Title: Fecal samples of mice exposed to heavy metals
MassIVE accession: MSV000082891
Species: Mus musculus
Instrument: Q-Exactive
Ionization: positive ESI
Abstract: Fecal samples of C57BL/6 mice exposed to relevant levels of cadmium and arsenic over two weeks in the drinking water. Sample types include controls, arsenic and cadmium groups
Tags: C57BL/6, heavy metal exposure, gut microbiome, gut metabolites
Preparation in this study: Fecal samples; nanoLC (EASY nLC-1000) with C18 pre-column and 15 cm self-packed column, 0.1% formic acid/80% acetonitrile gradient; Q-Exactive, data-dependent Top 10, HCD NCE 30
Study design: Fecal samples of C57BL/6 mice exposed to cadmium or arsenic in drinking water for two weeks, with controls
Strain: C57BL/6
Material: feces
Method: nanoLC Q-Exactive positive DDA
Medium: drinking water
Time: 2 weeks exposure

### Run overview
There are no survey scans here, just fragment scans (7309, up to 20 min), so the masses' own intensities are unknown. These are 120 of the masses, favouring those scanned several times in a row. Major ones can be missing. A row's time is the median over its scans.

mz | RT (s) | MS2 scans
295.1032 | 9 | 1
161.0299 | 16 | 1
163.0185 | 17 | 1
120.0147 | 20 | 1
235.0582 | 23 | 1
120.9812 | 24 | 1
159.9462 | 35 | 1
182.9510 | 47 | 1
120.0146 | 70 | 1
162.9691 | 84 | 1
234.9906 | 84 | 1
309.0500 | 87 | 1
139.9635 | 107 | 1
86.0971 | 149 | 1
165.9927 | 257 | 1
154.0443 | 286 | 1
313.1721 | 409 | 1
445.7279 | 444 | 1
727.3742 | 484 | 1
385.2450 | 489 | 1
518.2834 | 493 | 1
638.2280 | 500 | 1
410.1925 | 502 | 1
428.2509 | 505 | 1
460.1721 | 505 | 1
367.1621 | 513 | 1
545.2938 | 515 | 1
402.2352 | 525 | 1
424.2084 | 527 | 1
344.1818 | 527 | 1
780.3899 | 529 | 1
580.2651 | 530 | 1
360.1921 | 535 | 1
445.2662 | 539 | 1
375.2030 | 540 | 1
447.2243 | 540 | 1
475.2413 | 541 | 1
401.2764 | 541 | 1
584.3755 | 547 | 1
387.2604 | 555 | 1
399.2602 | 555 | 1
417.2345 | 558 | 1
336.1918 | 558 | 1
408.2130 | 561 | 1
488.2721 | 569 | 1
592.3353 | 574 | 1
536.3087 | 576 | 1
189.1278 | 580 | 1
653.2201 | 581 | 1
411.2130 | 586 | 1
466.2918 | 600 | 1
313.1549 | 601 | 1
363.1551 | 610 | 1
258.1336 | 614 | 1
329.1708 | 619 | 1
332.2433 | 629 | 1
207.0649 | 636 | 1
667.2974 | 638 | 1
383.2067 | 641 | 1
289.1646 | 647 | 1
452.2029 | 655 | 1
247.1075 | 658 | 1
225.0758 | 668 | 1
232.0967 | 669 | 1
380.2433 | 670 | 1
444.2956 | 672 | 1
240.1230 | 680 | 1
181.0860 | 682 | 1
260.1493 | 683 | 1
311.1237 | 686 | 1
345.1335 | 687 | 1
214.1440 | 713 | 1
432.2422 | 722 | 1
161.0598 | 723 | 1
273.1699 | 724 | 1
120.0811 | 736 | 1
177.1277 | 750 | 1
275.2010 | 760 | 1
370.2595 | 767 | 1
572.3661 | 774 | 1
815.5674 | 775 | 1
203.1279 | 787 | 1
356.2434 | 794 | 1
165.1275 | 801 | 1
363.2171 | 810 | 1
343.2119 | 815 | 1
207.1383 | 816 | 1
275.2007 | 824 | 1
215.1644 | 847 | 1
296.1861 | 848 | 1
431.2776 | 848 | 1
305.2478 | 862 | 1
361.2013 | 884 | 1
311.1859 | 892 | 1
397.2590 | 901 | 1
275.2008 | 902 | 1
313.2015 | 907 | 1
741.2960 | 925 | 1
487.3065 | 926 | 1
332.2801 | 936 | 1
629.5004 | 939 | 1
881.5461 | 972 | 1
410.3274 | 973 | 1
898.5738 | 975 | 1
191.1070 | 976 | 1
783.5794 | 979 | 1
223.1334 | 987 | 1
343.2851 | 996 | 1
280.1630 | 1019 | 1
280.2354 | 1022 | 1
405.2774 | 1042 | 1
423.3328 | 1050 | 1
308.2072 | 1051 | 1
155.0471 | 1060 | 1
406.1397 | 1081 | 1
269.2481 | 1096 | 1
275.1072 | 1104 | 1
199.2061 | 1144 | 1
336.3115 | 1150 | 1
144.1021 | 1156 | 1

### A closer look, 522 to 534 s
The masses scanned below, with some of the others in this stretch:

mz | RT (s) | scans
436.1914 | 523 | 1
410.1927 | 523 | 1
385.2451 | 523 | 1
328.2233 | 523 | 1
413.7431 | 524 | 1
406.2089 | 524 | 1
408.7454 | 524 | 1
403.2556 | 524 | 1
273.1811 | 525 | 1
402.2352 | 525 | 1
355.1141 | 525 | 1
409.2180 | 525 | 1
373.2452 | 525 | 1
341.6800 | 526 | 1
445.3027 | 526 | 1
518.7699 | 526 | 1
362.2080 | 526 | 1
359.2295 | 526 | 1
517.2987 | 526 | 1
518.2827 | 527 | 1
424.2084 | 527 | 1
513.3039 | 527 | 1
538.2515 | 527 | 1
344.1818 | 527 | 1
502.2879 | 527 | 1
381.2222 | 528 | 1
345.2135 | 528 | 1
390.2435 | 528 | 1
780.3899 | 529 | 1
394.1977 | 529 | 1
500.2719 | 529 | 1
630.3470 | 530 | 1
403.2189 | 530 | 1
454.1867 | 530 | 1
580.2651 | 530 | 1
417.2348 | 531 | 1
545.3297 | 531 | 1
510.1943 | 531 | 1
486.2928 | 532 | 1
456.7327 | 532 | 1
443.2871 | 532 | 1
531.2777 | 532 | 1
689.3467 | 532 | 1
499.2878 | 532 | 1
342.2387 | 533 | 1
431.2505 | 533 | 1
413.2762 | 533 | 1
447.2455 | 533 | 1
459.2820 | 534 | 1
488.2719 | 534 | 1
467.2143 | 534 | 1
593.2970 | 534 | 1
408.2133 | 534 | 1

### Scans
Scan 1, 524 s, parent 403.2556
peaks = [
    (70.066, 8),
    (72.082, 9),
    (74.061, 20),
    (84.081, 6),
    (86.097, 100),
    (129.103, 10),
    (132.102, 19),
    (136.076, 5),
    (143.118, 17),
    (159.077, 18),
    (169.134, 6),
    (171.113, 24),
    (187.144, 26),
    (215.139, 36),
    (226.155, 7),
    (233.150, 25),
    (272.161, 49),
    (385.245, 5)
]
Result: Likely formula C18H34N4O6 ([M+H]+, ion C18H35N4O6+). Class: Polypeptides.
Assigned peaks:
- 70.066: C4H8N+
- 72.082: C4H10N+
- 74.061: C3H8NO+
- 84.081: C5H10N+
- 86.097: C5H12N+
- 129.103: C6H13N2O+
- 132.102: C6H14NO2+
- 136.076: C8H10NO+
- 143.118: C7H15N2O+
- 159.077: C6H11N2O3+
- 169.134: C9H17N2O+
- 171.113: C8H15N2O2+
- 187.144: C9H19N2O2+
- 215.139: C10H19N2O3+
- 226.155: C11H20N3O2+
- 233.150: C10H21N2O4+
- 272.161: C12H22N3O4+
- 385.245: C18H33N4O5+

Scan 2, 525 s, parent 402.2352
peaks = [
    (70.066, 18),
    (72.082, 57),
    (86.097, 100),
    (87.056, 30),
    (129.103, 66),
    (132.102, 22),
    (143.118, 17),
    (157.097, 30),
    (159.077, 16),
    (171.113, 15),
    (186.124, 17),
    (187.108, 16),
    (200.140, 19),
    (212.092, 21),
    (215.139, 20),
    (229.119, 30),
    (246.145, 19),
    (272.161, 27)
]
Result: Likely formula C17H31N5O6 ([M+H]+, ion C17H32N5O6+).
Assigned peaks:
- 70.066: C4H8N+
- 72.082: C4H10N+
- 86.097: C5H12N+
- 87.056: C3H7N2O+
- 129.103: C6H13N2O+
- 132.102: C6H14NO2+
- 143.118: C7H15N2O+
- 157.097: C7H13N2O2+
- 159.077: C6H11N2O3+
- 171.113: C8H15N2O2+
- 186.124: C8H16N3O2+
- 187.108: C8H15N2O3+
- 200.140: C9H18N3O2+
- 212.092: C10H14NO4+
- 215.139: C10H19N2O3+
- 229.119: C10H17N2O4+
- 246.145: C10H20N3O4+
- 272.161: C12H22N3O4+

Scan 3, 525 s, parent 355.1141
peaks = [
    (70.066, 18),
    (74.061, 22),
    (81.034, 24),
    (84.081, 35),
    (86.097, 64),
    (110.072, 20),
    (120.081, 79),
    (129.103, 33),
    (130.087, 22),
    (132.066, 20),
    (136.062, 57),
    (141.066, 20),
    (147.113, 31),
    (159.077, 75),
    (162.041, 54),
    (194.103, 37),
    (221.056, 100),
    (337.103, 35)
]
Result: Likely formula C15H18N2O8 ([M+H]+, ion C15H19N2O8+). A better scan would help confirm this.
Assigned peaks:
- 70.066: C4H8N+
- 74.061: C3H8NO+
- 81.034: C5H5O+
- 84.081: C5H10N+
- 86.097: C5H12N+
- 120.081: C8H10N+
- 129.103: C6H13N2O+
- 130.087: C6H12NO2+
- 132.066: C5H10NO3+
- 136.062: C4H10NO4+
- 141.066: C6H9N2O2+
- 159.077: C6H11N2O3+
- 162.041: C5H8NO5+
- 221.056: C10H9N2O4+
- 337.103: C15H17N2O7+

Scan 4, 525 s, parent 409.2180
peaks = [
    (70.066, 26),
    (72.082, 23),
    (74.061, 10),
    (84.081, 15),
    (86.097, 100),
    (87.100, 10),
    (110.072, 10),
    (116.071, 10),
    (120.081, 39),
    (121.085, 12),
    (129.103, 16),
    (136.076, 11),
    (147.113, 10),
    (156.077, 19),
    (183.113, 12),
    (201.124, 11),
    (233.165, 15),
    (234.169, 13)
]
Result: Fragments with one fitting formula: 156.077 C6H10N3O2+, 147.113 C6H15N2O2+, 120.081 C8H10N+, 116.071 C5H10NO2+, 110.072 C5H8N3+, 86.097 C5H12N+, 84.081 C5H10N+, 74.061 C3H8NO+, 72.082 C4H10N+, 70.066 C4H8N+. Commonly read as 120.081 (phenylalanine immonium), 86.097 (leucine or isoleucine immonium), 84.081 (lysine or pipecolate immonium), though other structures fit.

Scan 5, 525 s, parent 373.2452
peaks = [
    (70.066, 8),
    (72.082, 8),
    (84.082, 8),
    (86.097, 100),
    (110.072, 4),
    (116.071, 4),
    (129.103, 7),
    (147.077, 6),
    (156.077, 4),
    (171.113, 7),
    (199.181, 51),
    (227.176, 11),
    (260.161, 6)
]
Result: Likely formula C17H32N4O5 ([M+H]+, ion C17H33N4O5+). Class: Polypeptides.
Assigned peaks:
- 70.066: C4H8N+
- 72.082: C4H10N+
- 84.082: C5H10N+
- 86.097: C5H12N+
- 110.072: C5H8N3+
- 116.071: C5H10NO2+
- 129.103: C6H13N2O+
- 147.077: C5H11N2O3+
- 156.077: C6H10N3O2+
- 171.113: C8H15N2O2+
- 199.181: C11H23N2O+
- 227.176: C12H23N2O2+
- 260.161: C11H22N3O4+

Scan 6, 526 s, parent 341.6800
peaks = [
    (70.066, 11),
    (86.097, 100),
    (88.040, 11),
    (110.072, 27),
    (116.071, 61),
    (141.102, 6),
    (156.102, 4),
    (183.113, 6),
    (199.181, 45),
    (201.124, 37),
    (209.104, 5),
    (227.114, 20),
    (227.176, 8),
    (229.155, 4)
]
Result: Fragments with one fitting formula: 116.071 C5H10NO2+, 110.072 C5H8N3+, 88.040 C3H6NO2+, 86.097 C5H12N+, 70.066 C4H8N+. Commonly read as 110.072 (histidine immonium), 86.097 (leucine or isoleucine immonium), though other structures fit.

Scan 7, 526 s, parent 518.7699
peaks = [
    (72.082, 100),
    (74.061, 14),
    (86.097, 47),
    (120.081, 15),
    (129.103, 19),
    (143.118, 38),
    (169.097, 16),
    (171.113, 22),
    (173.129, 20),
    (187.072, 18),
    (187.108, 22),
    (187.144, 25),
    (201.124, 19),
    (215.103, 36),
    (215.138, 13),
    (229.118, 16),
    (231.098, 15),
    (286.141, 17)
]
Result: Fragments with one fitting formula: 120.081 C8H10N+, 86.097 C5H12N+, 74.061 C3H8NO+, 72.082 C4H10N+. Commonly read as 120.081 (phenylalanine immonium), 86.097 (leucine or isoleucine immonium), though other structures fit.

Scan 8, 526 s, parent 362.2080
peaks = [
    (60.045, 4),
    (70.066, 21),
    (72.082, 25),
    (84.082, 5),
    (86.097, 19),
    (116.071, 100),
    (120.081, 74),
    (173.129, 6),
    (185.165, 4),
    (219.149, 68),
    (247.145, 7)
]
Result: [M+H]+ of C19H27N3O4; a weak lead is Phe-Val-Pro, CC(C)C(NC(=O)C(N)Cc1ccccc1)C(=O)N1CCCC1C(=O)O or something close to it. Class: Carboxylic acids and derivatives.
Chance of each structure for C19H27N3O4 [M+H]+:
- 0.09 Phe-Val-Pro, CC(C)C(NC(=O)C(N)Cc1ccccc1)C(=O)N1CCCC1C(=O)O
- 0.07 Val-Phe-Pro, CC(C)C(N)C(=O)NC(Cc1ccccc1)C(=O)N1CCCC1C(=O)O
- 0.84 none of these
Assigned peaks:
- 60.045: C2H6NO+
- 70.066: C4H8N+
- 72.082: C4H10N+
- 84.082: C5H10N+
- 86.097: C5H12N+
- 116.071: C5H10NO2+
- 120.081: C8H10N+
- 173.129: C8H17N2O2+
- 185.165: C10H21N2O+
- 219.149: C13H19N2O+
- 247.145: C14H19N2O2+

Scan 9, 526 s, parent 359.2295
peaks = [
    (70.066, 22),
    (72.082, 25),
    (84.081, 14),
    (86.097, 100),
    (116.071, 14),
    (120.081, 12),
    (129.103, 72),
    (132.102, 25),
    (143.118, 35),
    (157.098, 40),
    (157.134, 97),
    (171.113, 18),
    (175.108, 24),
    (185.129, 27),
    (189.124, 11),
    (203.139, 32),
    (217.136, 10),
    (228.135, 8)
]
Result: Likely formula C16H30N4O5 ([M+H]+, ion C16H31N4O5+). Class: Polypeptides.
Chance of each structure for C16H30N4O5 [M+H]+:
- 0.13 CCC(C)C(NC(=O)C(C)NC(=O)C(NC(=O)CN)C(C)C)C(=O)O (in silico)
- 0.87 none of these
Assigned peaks:
- 70.066: C4H8N+
- 72.082: C4H10N+
- 84.081: C5H10N+
- 86.097: C5H12N+
- 116.071: C5H10NO2+
- 120.081: C8H10N+
- 129.103: C6H13N2O+
- 132.102: C6H14NO2+
- 143.118: C7H15N2O+
- 157.098: C7H13N2O2+
- 157.134: C8H17N2O+
- 171.113: C8H15N2O2+
- 175.108: C7H15N2O3+
- 185.129: C9H17N2O2+
- 189.124: C8H17N2O3+
- 203.139: C9H19N2O3+
- 228.135: C10H18N3O3+

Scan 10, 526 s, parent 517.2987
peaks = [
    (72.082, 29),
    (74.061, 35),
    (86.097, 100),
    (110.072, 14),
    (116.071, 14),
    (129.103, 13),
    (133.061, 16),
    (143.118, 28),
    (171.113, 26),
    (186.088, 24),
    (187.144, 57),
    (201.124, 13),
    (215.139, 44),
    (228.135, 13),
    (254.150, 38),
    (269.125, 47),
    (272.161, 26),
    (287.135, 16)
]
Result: Likely formula C22H40N6O8 ([M+H]+, ion C22H41N6O8+).
Assigned peaks:
- 72.082: C4H10N+
- 74.061: C3H8NO+
- 86.097: C5H12N+
- 110.072: C5H8N3+
- 116.071: C5H10NO2+
- 129.103: C6H13N2O+
- 133.061: C4H9N2O3+
- 143.118: C7H15N2O+
- 171.113: C8H15N2O2+
- 186.088: C7H12N3O3+
- 187.144: C9H19N2O2+
- 201.124: C9H17N2O3+
- 215.139: C10H19N2O3+
- 228.135: C10H18N3O3+
- 254.150: C12H20N3O3+
- 272.161: C12H22N3O4+
- 287.135: C11H19N4O5+

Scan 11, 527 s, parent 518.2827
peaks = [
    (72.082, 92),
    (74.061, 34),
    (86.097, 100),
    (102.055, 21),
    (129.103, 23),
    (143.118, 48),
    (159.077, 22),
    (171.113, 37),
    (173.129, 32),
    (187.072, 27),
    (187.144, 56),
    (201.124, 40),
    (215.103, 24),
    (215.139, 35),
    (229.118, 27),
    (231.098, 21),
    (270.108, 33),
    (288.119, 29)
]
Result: Likely formula C22H39N5O9 ([M+H]+, ion C22H40N5O9+).
Assigned peaks:
- 72.082: C4H10N+
- 74.061: C3H8NO+
- 86.097: C5H12N+
- 102.055: C4H8NO2+
- 129.103: C6H13N2O+
- 143.118: C7H15N2O+
- 159.077: C6H11N2O3+
- 171.113: C8H15N2O2+
- 173.129: C8H17N2O2+
- 187.072: C7H11N2O4+
- 187.144: C9H19N2O2+
- 201.124: C9H17N2O3+
- 215.103: C9H15N2O4+

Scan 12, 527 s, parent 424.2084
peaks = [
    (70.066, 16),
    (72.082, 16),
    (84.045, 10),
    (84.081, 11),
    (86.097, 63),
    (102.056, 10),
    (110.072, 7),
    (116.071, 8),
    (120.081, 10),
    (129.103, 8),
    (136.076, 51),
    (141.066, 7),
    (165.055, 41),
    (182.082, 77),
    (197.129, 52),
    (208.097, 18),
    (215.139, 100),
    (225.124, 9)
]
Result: [M+H]+ of C20H29N3O7; a weak lead is Glu-Leu-Tyr, CC(C)CC(NC(=O)C(N)CCC(=O)O)C(=O)NC(Cc1ccc(O)cc1)C(=O)O or something close to it. Class: Polypeptides.
Chance of each structure for C20H29N3O7 [M+H]+:
- 0.07 Glu-Leu-Tyr, CC(C)CC(NC(=O)C(N)CCC(=O)O)C(=O)NC(Cc1ccc(O)cc1)C(=O)O
- 0.05 Leu-Glu-Tyr, CC(C)CC(N)C(=O)NC(CCC(=O)O)C(=O)NC(Cc1ccc(O)cc1)C(=O)O
- 0.04 Glu-Ile-Tyr, CCC(C)C(NC(=O)C(N)CCC(=O)O)C(=O)NC(Cc1ccc(O)cc1)C(=O)O
- 0.03 Ile-Glu-Tyr, CCC(C)C(N)C(=O)NC(CCC(=O)O)C(=O)NC(Cc1ccc(O)cc1)C(=O)O
- 0.81 none of these
Assigned peaks:
- 70.066: C4H8N+
- 72.082: C4H10N+
- 84.045: C4H6NO+
- 84.081: C5H10N+
- 86.097: C5H12N+
- 102.056: C4H8NO2+
- 110.072: C5H8N3+
- 116.071: C5H10NO2+
- 120.081: C8H10N+
- 129.103: C6H13N2O+
- 136.076: C8H10NO+
- 141.066: C6H9N2O2+
- 165.055: C9H9O3+
- 182.082: C9H12NO3+
- 197.129: C10H17N2O2+
- 208.097: C11H14NO3+
- 215.139: C10H19N2O3+
- 225.124: C11H17N2O3+

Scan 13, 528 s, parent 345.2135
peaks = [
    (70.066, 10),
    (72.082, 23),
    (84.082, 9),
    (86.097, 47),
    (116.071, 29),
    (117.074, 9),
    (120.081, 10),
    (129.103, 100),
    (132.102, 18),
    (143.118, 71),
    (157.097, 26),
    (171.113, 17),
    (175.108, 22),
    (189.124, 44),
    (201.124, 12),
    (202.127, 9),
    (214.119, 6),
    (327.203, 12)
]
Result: Likely formula C15H28N4O5 ([M+H]+, ion C15H29N4O5+). Class: Polypeptides.
Assigned peaks:
- 70.066: C4H8N+
- 72.082: C4H10N+
- 84.082: C5H10N+
- 86.097: C5H12N+
- 116.071: C5H10NO2+
- 120.081: C8H10N+
- 129.103: C6H13N2O+
- 132.102: C6H14NO2+
- 143.118: C7H15N2O+
- 157.097: C7H13N2O2+
- 171.113: C8H15N2O2+
- 175.108: C7H15N2O3+
- 189.124: C8H17N2O3+
- 201.124: C9H17N2O3+
- 214.119: C9H16N3O3+
- 327.203: C15H27N4O4+

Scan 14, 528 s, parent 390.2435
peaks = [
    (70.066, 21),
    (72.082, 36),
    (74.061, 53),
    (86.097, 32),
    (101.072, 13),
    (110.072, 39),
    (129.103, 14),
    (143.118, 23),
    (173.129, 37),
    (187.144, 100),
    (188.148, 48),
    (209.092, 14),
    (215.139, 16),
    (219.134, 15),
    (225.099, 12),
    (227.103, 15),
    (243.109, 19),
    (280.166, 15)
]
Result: Fragments with one fitting formula: 110.072 C5H8N3+, 101.072 C4H9N2O+, 86.097 C5H12N+, 74.061 C3H8NO+, 72.082 C4H10N+, 70.066 C4H8N+. Commonly read as 110.072 (histidine immonium), 86.097 (leucine or isoleucine immonium), 70.066 (proline immonium), though other structures fit.

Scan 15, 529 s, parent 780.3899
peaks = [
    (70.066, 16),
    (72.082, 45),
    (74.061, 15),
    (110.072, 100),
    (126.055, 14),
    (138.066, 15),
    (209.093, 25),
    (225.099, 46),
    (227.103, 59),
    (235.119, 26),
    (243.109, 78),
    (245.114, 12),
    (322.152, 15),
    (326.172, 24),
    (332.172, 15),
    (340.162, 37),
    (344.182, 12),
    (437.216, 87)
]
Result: Best ion formula, uncertain: C34H54N9O12+.
Chance of each structure for C34H53N9O12 [M+H]+:
- 0.16 CC(=O)NC(C(=O)NC(C(=O)NC(C(=O)N1CCCC1C(=O)N1CCCC1C(=O)NC(Cc1cnc[nH]1)C(=O)NC(CO)C(=O)O)C(C)C)C(C)O)C(C)O (in silico)
- 0.84 none of these
Assigned peaks:
- 70.066: C4H8N+
- 72.082: C4H10N+
- 74.061: C3H8NO+
- 110.072: C5H8N3+
- 126.055: C6H8NO2+
- 138.066: C6H8N3O+
- 209.093: C10H13N2O3+
- 227.103: C10H15N2O4+
- 326.172: C15H24N3O5+
- 344.182: C15H26N3O6+

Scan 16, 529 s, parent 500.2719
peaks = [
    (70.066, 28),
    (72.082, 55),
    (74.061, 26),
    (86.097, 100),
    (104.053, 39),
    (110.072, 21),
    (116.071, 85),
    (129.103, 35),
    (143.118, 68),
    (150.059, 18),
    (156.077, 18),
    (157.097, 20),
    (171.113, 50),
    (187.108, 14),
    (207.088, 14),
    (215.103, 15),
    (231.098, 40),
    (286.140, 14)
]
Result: Likely formula C22H37N5O8 ([M+H]+, ion C22H38N5O8+).
Assigned peaks:
- 70.066: C4H8N+
- 72.082: C4H10N+
- 74.061: C3H8NO+
- 86.097: C5H12N+
- 110.072: C5H8N3+
- 116.071: C5H10NO2+
- 129.103: C6H13N2O+
- 143.118: C7H15N2O+
- 156.077: C6H10N3O2+
- 157.097: C7H13N2O2+
- 171.113: C8H15N2O2+
- 187.108: C8H15N2O3+
- 215.103: C9H15N2O4+
- 231.098: C9H15N2O5+
- 286.140: C12H20N3O5+

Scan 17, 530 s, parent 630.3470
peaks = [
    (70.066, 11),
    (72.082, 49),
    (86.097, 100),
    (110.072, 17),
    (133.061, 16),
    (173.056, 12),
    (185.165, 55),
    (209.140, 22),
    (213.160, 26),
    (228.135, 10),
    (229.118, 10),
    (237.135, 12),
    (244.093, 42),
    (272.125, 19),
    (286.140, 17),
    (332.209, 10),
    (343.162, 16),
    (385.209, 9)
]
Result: Likely formula C27H47N7O10 ([M+H]+, ion C27H48N7O10+). Class: Polypeptides.
Assigned peaks:
- 70.066: C4H8N+
- 72.082: C4H10N+
- 86.097: C5H12N+
- 110.072: C5H8N3+
- 133.061: C4H9N2O3+
- 173.056: C6H9N2O4+
- 185.165: C10H21N2O+
- 213.160: C11H21N2O2+
- 228.135: C10H18N3O3+
- 229.118: C10H17N2O4+
- 244.093: C9H14N3O5+
- 272.125: C11H18N3O5+
- 286.140: C12H20N3O5+

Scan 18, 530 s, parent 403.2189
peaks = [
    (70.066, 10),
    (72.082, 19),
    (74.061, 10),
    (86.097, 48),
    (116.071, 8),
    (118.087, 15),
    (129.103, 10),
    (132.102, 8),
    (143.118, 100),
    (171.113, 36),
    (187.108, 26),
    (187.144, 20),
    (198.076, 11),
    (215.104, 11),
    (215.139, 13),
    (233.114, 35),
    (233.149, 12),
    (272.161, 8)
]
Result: Likely formula C17H30N4O7 ([M+H]+, ion C17H31N4O7+). Class: Polypeptides.
Assigned peaks:
- 70.066: C4H8N+
- 72.082: C4H10N+
- 74.061: C3H8NO+
- 86.097: C5H12N+
- 116.071: C5H10NO2+
- 118.087: C5H12NO2+
- 129.103: C6H13N2O+
- 132.102: C6H14NO2+
- 143.118: C7H15N2O+
- 171.113: C8H15N2O2+
- 187.108: C8H15N2O3+
- 187.144: C9H19N2O2+
- 198.076: C9H12NO4+
- 215.104: C9H15N2O4+
- 215.139: C10H19N2O3+
- 233.114: C9H17N2O5+
- 272.161: C12H22N3O4+

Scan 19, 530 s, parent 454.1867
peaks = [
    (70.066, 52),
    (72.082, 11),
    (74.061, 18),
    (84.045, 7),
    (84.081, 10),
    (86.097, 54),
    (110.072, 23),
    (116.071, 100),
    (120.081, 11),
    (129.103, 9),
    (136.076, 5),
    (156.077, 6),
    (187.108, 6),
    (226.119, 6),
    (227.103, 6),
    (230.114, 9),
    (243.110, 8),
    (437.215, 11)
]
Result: Fragments with one fitting formula: 156.077 C6H10N3O2+, 120.081 C8H10N+, 116.071 C5H10NO2+, 110.072 C5H8N3+, 86.097 C5H12N+, 84.081 C5H10N+, 84.045 C4H6NO+, 74.061 C3H8NO+, 72.082 C4H10N+, 70.066 C4H8N+. Commonly read as 110.072 (histidine immonium), 86.097 (leucine or isoleucine immonium), 70.066 (proline immonium), though other structures fit.

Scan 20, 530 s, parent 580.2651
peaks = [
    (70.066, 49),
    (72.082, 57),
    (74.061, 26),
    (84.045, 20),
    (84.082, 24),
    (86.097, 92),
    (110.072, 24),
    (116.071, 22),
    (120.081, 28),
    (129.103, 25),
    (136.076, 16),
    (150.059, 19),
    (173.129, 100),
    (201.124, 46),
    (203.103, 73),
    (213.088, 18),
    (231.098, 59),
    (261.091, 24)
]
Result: Fragments with one fitting formula: 120.081 C8H10N+, 116.071 C5H10NO2+, 110.072 C5H8N3+, 86.097 C5H12N+, 84.082 C5H10N+, 84.045 C4H6NO+, 74.061 C3H8NO+, 72.082 C4H10N+, 70.066 C4H8N+. Commonly read as 120.081 (phenylalanine immonium), 110.072 (histidine immonium), 86.097 (leucine or isoleucine immonium), though other structures fit.

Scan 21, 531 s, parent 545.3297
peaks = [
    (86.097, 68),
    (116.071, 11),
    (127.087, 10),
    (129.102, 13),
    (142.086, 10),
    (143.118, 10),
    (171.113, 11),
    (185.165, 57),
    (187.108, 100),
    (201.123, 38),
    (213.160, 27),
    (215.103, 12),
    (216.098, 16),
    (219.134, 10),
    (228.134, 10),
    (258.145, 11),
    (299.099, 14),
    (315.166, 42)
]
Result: Best ion formula, uncertain: C24H45N6O8+.
Assigned peaks:
- 86.097: C5H12N+
- 116.071: C5H10NO2+
- 127.087: C6H11N2O+
- 129.102: C6H13N2O+
- 142.086: C7H12NO2+
- 143.118: C7H15N2O+
- 171.113: C8H15N2O2+
- 185.165: C10H21N2O+
- 201.123: C9H17N2O3+
- 215.103: C9H15N2O4+
- 216.098: C6H12N6O3+•
- 228.134: C8H16N6O2+•
- 299.099: C11H15N4O6+

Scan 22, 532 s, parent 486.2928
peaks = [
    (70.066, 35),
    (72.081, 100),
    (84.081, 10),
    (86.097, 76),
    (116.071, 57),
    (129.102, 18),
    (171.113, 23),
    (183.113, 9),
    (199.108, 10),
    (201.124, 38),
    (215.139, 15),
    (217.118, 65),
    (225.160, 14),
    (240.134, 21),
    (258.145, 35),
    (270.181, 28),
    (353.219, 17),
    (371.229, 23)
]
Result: Likely formula C22H39N5O7 ([M+H]+, ion C22H40N5O7+).
Assigned peaks:
- 70.066: C4H8N+
- 72.081: C4H10N+
- 84.081: C5H10N+
- 86.097: C5H12N+
- 116.071: C5H10NO2+
- 129.102: C6H13N2O+
- 171.113: C8H15N2O2+
- 183.113: C9H15N2O2+
- 199.108: C9H15N2O3+
- 201.124: C9H17N2O3+
- 215.139: C10H19N2O3+
- 217.118: C9H17N2O4+
- 240.134: C11H18N3O3+
- 258.145: C11H20N3O4+
- 270.181: C13H24N3O3+
- 353.219: C17H29N4O4+
- 371.229: C17H31N4O5+

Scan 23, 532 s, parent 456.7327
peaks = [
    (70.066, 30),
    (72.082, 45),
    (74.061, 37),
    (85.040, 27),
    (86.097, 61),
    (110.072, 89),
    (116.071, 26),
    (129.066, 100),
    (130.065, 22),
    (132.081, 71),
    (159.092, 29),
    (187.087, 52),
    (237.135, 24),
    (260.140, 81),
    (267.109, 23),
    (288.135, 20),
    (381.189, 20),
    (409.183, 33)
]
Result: Fragments with one fitting formula: 159.092 C10H11N2+, 132.081 C9H10N+, 130.065 C9H8N+, 129.066 C5H9N2O2+, 116.071 C5H10NO2+, 110.072 C5H8N3+, 86.097 C5H12N+, 85.040 C3H5N2O+, 74.061 C3H8NO+, 72.082 C4H10N+, 70.066 C4H8N+. Commonly read as 159.092 (tryptophan immonium), 130.065 (indole methylene), 110.072 (histidine immonium), though other structures fit.

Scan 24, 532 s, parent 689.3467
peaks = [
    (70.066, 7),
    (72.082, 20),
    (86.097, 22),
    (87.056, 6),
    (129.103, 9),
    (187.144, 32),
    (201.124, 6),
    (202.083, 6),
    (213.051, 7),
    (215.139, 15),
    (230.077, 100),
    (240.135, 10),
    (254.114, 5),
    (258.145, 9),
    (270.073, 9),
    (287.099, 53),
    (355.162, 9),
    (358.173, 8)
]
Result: Likely formula C28H48N8O12 ([M+H]+, ion C28H49N8O12+).
Assigned peaks:
- 70.066: C4H8N+
- 72.082: C4H10N+
- 86.097: C5H12N+
- 87.056: C3H7N2O+
- 129.103: C6H13N2O+
- 187.144: C9H19N2O2+
- 201.124: C9H17N2O3+
- 202.083: C7H12N3O4+
- 213.051: C8H9N2O5+
- 215.139: C10H19N2O3+
- 240.135: C11H18N3O3+
- 258.145: C11H20N3O4+
- 270.073: C10H12N3O6+

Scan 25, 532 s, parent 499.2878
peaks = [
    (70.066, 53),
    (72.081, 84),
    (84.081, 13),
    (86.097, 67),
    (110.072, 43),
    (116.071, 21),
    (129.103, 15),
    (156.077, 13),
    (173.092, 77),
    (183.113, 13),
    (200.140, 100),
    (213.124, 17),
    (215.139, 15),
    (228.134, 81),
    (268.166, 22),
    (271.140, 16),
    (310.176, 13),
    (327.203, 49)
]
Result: Likely formula C22H38N6O7 ([M+H]+, ion C22H39N6O7+).
Assigned peaks:
- 70.066: C4H8N+
- 72.081: C4H10N+
- 84.081: C5H10N+
- 86.097: C5H12N+
- 110.072: C5H8N3+
- 116.071: C5H10NO2+
- 129.103: C6H13N2O+
- 156.077: C6H10N3O2+
- 173.092: C7H13N2O3+
- 183.113: C9H15N2O2+
- 200.140: C9H18N3O2+
- 213.124: C10H17N2O3+
- 215.139: C10H19N2O3+
- 228.134: C10H18N3O3+
- 268.166: C13H22N3O3+
- 271.140: C11H19N4O4+
- 327.203: C15H27N4O4+

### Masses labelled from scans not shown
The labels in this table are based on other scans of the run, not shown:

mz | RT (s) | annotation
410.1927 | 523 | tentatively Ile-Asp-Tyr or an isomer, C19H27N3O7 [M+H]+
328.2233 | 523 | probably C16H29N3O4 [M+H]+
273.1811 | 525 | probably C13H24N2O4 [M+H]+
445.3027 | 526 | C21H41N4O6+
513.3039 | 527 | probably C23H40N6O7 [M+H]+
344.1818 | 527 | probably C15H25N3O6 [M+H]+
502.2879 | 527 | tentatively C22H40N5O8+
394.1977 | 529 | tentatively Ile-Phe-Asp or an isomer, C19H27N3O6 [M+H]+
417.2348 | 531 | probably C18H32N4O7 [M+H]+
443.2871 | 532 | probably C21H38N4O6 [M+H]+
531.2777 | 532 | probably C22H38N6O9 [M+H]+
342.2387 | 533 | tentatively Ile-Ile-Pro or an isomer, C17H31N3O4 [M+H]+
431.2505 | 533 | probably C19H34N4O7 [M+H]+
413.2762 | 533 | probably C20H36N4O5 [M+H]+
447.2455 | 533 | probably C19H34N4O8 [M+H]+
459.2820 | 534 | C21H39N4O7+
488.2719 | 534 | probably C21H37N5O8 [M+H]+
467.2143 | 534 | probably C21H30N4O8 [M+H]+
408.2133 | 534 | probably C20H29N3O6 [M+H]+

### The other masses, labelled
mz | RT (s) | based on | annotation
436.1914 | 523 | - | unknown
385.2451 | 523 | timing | probably [M+H-H2O]+ of the molecule that gives 403.2556 (C18H34N4O6)
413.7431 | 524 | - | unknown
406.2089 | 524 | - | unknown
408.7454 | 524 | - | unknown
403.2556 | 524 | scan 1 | probably C18H34N4O6 [M+H]+
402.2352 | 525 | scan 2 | probably C17H31N5O6 [M+H]+
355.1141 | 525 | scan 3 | probably C15H18N2O8 [M+H]+
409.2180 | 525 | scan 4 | unknown
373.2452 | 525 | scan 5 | probably C17H32N4O5 [M+H]+
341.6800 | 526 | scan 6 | unknown
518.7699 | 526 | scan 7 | unknown
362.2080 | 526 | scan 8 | tentatively Phe-Val-Pro or an isomer, C19H27N3O4 [M+H]+
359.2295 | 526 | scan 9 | probably C16H30N4O5 [M+H]+
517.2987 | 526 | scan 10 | probably C22H40N6O8 [M+H]+
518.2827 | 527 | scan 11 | probably C22H39N5O9 [M+H]+
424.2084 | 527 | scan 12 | tentatively Glu-Leu-Tyr or an isomer, C20H29N3O7 [M+H]+
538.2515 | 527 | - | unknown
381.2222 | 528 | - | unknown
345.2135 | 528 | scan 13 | probably C15H28N4O5 [M+H]+
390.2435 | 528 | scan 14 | unknown
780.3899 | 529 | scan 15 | tentatively C34H54N9O12+
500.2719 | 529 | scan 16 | probably C22H37N5O8 [M+H]+
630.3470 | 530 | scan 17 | probably C27H47N7O10 [M+H]+
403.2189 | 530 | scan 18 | probably C17H30N4O7 [M+H]+
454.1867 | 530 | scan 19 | unknown
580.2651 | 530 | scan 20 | unknown
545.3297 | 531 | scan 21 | tentatively C24H45N6O8+
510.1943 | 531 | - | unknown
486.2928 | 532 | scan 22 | probably C22H39N5O7 [M+H]+
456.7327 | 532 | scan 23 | unknown
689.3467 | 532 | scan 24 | probably C28H48N8O12 [M+H]+
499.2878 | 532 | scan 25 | probably C22H38N6O7 [M+H]+
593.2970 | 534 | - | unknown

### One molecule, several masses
- At 524 s, 2 masses probably come from one molecule, C18H34N4O6: 403.2556 [M+H]+ and 385.2451 [M+H-H2O]+.